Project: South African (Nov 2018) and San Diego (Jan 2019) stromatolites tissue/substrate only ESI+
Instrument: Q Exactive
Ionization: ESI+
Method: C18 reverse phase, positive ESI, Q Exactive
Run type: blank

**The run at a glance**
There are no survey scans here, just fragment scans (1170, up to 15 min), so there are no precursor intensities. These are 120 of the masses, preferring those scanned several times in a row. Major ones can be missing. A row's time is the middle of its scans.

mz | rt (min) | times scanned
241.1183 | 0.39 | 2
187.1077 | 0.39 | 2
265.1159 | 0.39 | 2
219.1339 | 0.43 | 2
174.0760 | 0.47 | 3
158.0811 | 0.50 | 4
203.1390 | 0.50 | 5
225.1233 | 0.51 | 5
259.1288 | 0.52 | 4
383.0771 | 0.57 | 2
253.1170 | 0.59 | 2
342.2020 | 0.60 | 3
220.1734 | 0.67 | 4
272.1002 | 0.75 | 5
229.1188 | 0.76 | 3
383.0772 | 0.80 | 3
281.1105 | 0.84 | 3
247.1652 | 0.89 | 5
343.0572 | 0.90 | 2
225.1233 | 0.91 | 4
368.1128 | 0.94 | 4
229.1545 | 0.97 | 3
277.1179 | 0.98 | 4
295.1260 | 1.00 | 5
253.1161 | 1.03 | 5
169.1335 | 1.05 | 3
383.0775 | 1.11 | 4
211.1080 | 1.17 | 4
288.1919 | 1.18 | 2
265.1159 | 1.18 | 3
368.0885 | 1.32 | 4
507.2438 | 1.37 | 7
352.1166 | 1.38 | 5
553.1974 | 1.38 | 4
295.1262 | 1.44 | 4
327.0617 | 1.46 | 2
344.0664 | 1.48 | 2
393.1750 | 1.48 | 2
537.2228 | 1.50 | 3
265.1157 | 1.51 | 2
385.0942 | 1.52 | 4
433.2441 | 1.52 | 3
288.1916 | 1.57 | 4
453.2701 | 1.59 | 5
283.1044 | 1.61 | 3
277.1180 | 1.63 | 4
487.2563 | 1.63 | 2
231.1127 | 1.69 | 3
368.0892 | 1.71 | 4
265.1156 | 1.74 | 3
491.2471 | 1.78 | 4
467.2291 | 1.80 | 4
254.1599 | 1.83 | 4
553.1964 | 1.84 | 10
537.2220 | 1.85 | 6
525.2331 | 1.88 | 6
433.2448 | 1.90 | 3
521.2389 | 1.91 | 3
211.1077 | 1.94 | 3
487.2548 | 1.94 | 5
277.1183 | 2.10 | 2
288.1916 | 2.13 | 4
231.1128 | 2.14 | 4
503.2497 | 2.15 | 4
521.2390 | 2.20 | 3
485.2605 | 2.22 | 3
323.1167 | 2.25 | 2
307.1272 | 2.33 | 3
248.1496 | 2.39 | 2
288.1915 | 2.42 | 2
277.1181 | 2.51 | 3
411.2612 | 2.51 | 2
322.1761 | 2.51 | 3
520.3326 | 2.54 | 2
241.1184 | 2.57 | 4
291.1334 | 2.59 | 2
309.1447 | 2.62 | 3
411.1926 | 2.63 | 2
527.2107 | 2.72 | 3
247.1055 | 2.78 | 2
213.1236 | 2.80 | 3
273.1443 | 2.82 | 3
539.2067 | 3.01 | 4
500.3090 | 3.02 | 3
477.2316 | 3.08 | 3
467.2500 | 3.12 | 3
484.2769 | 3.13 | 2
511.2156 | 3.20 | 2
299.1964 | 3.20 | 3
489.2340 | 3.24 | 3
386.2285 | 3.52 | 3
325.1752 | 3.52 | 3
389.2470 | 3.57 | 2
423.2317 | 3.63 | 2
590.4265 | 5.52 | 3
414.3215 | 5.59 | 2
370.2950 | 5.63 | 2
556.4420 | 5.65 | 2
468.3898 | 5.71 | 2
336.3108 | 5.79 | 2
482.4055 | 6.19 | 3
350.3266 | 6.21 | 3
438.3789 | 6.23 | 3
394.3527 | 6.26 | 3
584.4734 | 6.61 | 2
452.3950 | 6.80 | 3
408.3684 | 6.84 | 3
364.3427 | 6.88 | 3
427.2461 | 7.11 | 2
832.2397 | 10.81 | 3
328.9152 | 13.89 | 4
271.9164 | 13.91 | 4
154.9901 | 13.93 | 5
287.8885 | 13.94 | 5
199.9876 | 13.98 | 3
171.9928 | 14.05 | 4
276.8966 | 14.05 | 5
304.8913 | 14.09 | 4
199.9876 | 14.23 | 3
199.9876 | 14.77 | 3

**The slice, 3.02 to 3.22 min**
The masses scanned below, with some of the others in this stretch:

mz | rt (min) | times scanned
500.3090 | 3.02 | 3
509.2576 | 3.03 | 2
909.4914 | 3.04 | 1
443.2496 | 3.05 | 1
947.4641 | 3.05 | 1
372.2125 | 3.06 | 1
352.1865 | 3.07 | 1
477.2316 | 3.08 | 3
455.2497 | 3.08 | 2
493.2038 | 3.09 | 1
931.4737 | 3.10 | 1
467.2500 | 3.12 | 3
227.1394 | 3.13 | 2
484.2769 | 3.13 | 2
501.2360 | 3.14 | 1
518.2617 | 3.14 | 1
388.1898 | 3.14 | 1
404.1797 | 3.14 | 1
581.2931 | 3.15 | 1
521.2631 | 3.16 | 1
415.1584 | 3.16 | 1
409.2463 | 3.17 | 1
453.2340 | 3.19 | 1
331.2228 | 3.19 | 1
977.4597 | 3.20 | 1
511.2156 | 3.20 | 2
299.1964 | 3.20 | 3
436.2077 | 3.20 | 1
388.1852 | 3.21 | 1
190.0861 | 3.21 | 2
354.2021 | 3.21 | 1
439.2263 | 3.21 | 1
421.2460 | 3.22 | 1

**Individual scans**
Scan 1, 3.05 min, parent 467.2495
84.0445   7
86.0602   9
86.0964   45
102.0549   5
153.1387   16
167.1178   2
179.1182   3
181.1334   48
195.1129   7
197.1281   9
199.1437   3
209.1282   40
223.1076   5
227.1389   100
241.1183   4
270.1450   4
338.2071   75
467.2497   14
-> Best ion formula, uncertain: C22H35N4O7+.
Fragment ions: 467.2497 C22H35N4O7+ (precursor); 338.2071 C17H28N3O4+; 227.1389 C11H19N2O3+; 223.1076 C11H15N2O3+; 209.1282 C11H17N2O2+; 197.1281 C10H17N2O2+; 195.1129 C10H15N2O2+; 181.1334 C10H17N2O+; 153.1387 C9H17N2+; 102.0549 C4H8NO2+; 86.0964 C5H12N+; 86.0602 C4H8NO+; 84.0445 C4H6NO+

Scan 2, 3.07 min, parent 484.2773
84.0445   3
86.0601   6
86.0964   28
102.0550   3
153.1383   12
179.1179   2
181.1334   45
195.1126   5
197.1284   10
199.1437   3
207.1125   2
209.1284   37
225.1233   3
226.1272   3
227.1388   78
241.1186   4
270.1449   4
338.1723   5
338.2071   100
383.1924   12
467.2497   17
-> Best ion formula, uncertain: C22H38N5O7+.
Fragment ions: 467.2497 C22H35N4O7+; 383.1924 C17H27N4O6+; 338.2071 C17H28N3O4+; 270.1449 C12H20N3O4+; 241.1186 C11H17N2O4+; 227.1388 C11H19N2O3+; 209.1284 C11H17N2O2+; 197.1284 C10H17N2O2+; 195.1126 C10H15N2O2+; 181.1334 C10H17N2O+; 153.1383 C9H17N2+; 86.0964 C5H12N+; 86.0601 C4H8NO+

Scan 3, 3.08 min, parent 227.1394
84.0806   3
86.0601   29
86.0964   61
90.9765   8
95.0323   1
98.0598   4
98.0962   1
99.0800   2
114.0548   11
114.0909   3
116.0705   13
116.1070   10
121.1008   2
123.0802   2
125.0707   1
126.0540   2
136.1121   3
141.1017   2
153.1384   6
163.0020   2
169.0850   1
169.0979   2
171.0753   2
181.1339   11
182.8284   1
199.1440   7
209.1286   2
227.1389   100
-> Composition C11H19N2O3+; not identified further. Likely class: Carboxylic acids and derivatives.
Fragment ions: 227.1389 C11H19N2O3+ (precursor); 199.1440 C10H19N2O2+; 181.1339 C10H17N2O+; 153.1384 C9H17N2+; 136.1121 C9H14N+; 116.1070 C6H14NO+; 116.0705 C5H10NO2+; 114.0909 C6H12NO+; 114.0548 C5H8NO2+; 98.0598 C5H8NO+; 86.0964 C5H12N+; 86.0601 C4H8NO+; 84.0806 C5H10N+

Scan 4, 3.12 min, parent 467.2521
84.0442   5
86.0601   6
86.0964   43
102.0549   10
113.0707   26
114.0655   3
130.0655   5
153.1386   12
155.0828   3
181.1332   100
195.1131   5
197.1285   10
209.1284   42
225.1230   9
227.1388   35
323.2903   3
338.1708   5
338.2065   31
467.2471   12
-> Best ion formula, uncertain: C22H35N4O7+.
Fragment ions: 467.2471 C22H35N4O7+ (precursor); 338.2065 C17H28N3O4+; 338.1708 C16H24N3O5+; 227.1388 C11H19N2O3+; 225.1230 C11H17N2O3+; 209.1284 C11H17N2O2+; 197.1285 C10H17N2O2+; 195.1131 C10H15N2O2+; 181.1332 C10H17N2O+; 153.1386 C9H17N2+; 130.0655 C9H8N+; 113.0707 C5H9N2O+; 102.0549 C4H8NO2+; 86.0964 C5H12N+; 86.0601 C4H8NO+; 84.0442 C4H6NO+

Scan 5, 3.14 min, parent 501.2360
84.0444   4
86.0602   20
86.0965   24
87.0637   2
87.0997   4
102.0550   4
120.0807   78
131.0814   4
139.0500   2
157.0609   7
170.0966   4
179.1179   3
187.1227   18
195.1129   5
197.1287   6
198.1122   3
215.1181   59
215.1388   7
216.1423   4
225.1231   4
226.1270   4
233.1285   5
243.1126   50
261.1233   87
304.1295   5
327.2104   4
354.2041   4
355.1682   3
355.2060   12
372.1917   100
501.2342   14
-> Best ion formula, uncertain: C25H33N4O7+. This ion alone may not settle the call.
Fragment ions: 501.2342 C25H33N4O7+ (precursor); 372.1917 C20H26N3O4+; 304.1295 C15H18N3O4+; 261.1233 C14H17N2O3+; 243.1126 C14H15N2O2+; 233.1285 C13H17N2O2+; 215.1388 C10H19N2O3+; 215.1181 C13H15N2O+; 197.1287 C10H17N2O2+; 195.1129 C10H15N2O2+; 187.1227 C12H15N2+; 157.0609 C6H9N2O3+; 131.0814 C5H11N2O2+; 120.0807 C8H10N+; 102.0550 C4H8NO2+; 86.0965 C5H12N+; 86.0602 C4H8NO+; 84.0444 C4H6NO+

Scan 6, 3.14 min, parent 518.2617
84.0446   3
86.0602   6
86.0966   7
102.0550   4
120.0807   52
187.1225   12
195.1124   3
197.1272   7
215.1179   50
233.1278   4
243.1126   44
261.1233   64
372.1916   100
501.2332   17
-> Best ion formula, uncertain: C25H36N5O7+.
Fragment ions: 501.2332 C25H33N4O7+; 372.1916 C20H26N3O4+; 261.1233 C14H17N2O3+; 243.1126 C14H15N2O2+; 233.1278 C13H17N2O2+; 215.1179 C13H15N2O+; 187.1225 C12H15N2+; 120.0807 C8H10N+; 86.0966 C5H12N+; 86.0602 C4H8NO+

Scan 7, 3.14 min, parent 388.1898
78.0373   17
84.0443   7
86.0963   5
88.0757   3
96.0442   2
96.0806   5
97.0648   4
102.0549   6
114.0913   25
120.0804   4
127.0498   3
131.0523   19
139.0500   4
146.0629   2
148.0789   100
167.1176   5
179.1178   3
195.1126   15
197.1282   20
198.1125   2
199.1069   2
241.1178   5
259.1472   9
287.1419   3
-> Best ion formula, uncertain: C17H30N3O5S+.
Fragment ions: 259.1472 C12H23N2O2S+; 241.1178 C11H17N2O4+; 197.1282 C10H17N2O2+; 195.1126 C10H15N2O2+; 167.1176 C9H15N2O+; 148.0789 C6H14NOS+; 131.0523 C6H11OS+; 120.0804 C8H10N+; 114.0913 C6H12NO+; 102.0549 C4H8NO2+; 96.0806 C6H10N+; 86.0963 C5H12N+; 84.0443 C4H6NO+; 78.0373 C2H8NS+

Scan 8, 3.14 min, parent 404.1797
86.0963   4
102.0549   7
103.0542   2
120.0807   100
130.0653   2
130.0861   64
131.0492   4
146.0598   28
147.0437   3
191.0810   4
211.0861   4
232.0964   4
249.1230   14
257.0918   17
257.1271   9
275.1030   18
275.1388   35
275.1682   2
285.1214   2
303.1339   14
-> Fragments with one fitting formula: 130.0861 C6H12NO2+, 120.0807 C8H10N+, 102.0549 C4H8NO2+.

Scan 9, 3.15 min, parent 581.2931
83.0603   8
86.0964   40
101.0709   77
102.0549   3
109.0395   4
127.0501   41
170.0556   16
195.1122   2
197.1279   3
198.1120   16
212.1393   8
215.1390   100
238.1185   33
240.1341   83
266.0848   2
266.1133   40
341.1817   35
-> Fragments with one fitting formula: 170.0556 C6H8N3O3+, 127.0501 C5H7N2O2+, 101.0709 C4H9N2O+, 86.0964 C5H12N+, 83.0603 C4H7N2+. Ranked ion formulas (unconfirmed): C26H41N6O9+ 0.12.

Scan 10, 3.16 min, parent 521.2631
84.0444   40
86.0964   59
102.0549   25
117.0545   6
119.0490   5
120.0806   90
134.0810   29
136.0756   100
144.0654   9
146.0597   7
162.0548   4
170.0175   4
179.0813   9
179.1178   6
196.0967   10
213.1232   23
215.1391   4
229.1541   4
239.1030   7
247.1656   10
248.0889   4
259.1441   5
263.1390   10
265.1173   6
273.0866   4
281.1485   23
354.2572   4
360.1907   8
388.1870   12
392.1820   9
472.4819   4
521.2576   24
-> Fragments with one fitting formula: 144.0654 C6H10NO3+, 136.0756 C8H10NO+, 134.0810 C5H12NO3+, 120.0806 C8H10N+, 117.0545 C5H9O3+, 102.0549 C4H8NO2+, 86.0964 C5H12N+, 84.0444 C4H6NO+.

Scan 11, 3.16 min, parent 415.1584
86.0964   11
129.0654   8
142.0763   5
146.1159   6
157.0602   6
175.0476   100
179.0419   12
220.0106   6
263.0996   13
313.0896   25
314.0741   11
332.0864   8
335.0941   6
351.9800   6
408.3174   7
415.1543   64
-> Fragments with one fitting formula: 157.0602 C6H9N2O3+, 129.0654 C5H9N2O2+, 86.0964 C5H12N+.

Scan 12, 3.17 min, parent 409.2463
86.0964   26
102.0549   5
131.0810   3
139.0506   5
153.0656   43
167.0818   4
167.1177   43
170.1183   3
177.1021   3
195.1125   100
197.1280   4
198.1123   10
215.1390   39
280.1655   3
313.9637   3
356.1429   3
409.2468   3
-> Fragments with one fitting formula: 167.1177 C9H15N2O+, 153.0656 C7H9N2O2+, 102.0549 C4H8NO2+, 86.0964 C5H12N+.

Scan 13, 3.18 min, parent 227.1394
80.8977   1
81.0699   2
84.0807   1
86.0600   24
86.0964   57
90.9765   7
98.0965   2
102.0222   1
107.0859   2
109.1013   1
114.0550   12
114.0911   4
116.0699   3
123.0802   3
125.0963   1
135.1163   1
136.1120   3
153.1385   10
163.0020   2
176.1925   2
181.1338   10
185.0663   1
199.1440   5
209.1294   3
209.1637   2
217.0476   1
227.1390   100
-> Composition C11H19N2O3+; not identified further. Likely class: Carboxylic acids and derivatives.
Fragment ions: 227.1390 C11H19N2O3+ (precursor); 199.1440 C10H19N2O2+; 181.1338 C10H17N2O+; 153.1385 C9H17N2+; 136.1120 C9H14N+; 123.0802 C8H11O+; 116.0699 C5H10NO2+; 114.0911 C6H12NO+; 114.0550 C5H8NO2+; 86.0964 C5H12N+; 86.0600 C4H8NO+

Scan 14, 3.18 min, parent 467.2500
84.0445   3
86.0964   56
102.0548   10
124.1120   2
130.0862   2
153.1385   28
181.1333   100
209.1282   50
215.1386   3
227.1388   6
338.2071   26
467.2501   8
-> Best ion formula, uncertain: C22H35N4O7+.
Fragment ions: 467.2501 C22H35N4O7+ (precursor); 338.2071 C17H28N3O4+; 227.1388 C11H19N2O3+; 209.1282 C11H17N2O2+; 181.1333 C10H17N2O+; 153.1385 C9H17N2+; 102.0548 C4H8NO2+; 86.0964 C5H12N+

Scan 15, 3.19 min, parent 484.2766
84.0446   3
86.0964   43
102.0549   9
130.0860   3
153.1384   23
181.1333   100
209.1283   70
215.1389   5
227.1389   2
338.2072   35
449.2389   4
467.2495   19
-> Best ion formula, uncertain: C22H38N5O7+.
Fragment ions: 467.2495 C22H35N4O7+; 338.2072 C17H28N3O4+; 215.1389 C10H19N2O3+; 209.1283 C11H17N2O2+; 181.1333 C10H17N2O+; 153.1384 C9H17N2+; 102.0549 C4H8NO2+; 86.0964 C5H12N+

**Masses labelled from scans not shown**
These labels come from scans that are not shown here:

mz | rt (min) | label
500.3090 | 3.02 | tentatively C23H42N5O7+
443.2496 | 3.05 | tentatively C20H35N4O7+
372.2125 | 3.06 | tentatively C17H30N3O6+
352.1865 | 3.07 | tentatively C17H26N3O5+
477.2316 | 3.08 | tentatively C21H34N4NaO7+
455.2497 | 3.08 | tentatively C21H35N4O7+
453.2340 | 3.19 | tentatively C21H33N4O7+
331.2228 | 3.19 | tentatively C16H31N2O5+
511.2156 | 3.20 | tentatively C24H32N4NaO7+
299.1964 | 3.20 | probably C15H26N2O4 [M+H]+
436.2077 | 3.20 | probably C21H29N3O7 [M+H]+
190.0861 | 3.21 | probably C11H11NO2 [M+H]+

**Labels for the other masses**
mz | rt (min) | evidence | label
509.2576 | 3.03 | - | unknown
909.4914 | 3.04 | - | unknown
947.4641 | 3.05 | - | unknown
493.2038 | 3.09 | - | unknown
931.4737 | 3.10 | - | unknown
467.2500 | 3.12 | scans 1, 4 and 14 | tentatively C22H35N4O7+
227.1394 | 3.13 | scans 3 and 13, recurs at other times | C11H19N2O3+ (perhaps background, or a peak's tail)
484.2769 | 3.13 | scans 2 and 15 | tentatively C22H38N5O7+
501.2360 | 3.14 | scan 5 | tentatively C25H33N4O7+
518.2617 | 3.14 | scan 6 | tentatively C25H36N5O7+
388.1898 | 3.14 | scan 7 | tentatively C17H30N3O5S+
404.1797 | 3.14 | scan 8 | unknown
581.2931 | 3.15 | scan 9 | unknown
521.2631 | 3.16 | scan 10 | unknown
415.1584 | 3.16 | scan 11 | unknown
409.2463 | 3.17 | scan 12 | unknown
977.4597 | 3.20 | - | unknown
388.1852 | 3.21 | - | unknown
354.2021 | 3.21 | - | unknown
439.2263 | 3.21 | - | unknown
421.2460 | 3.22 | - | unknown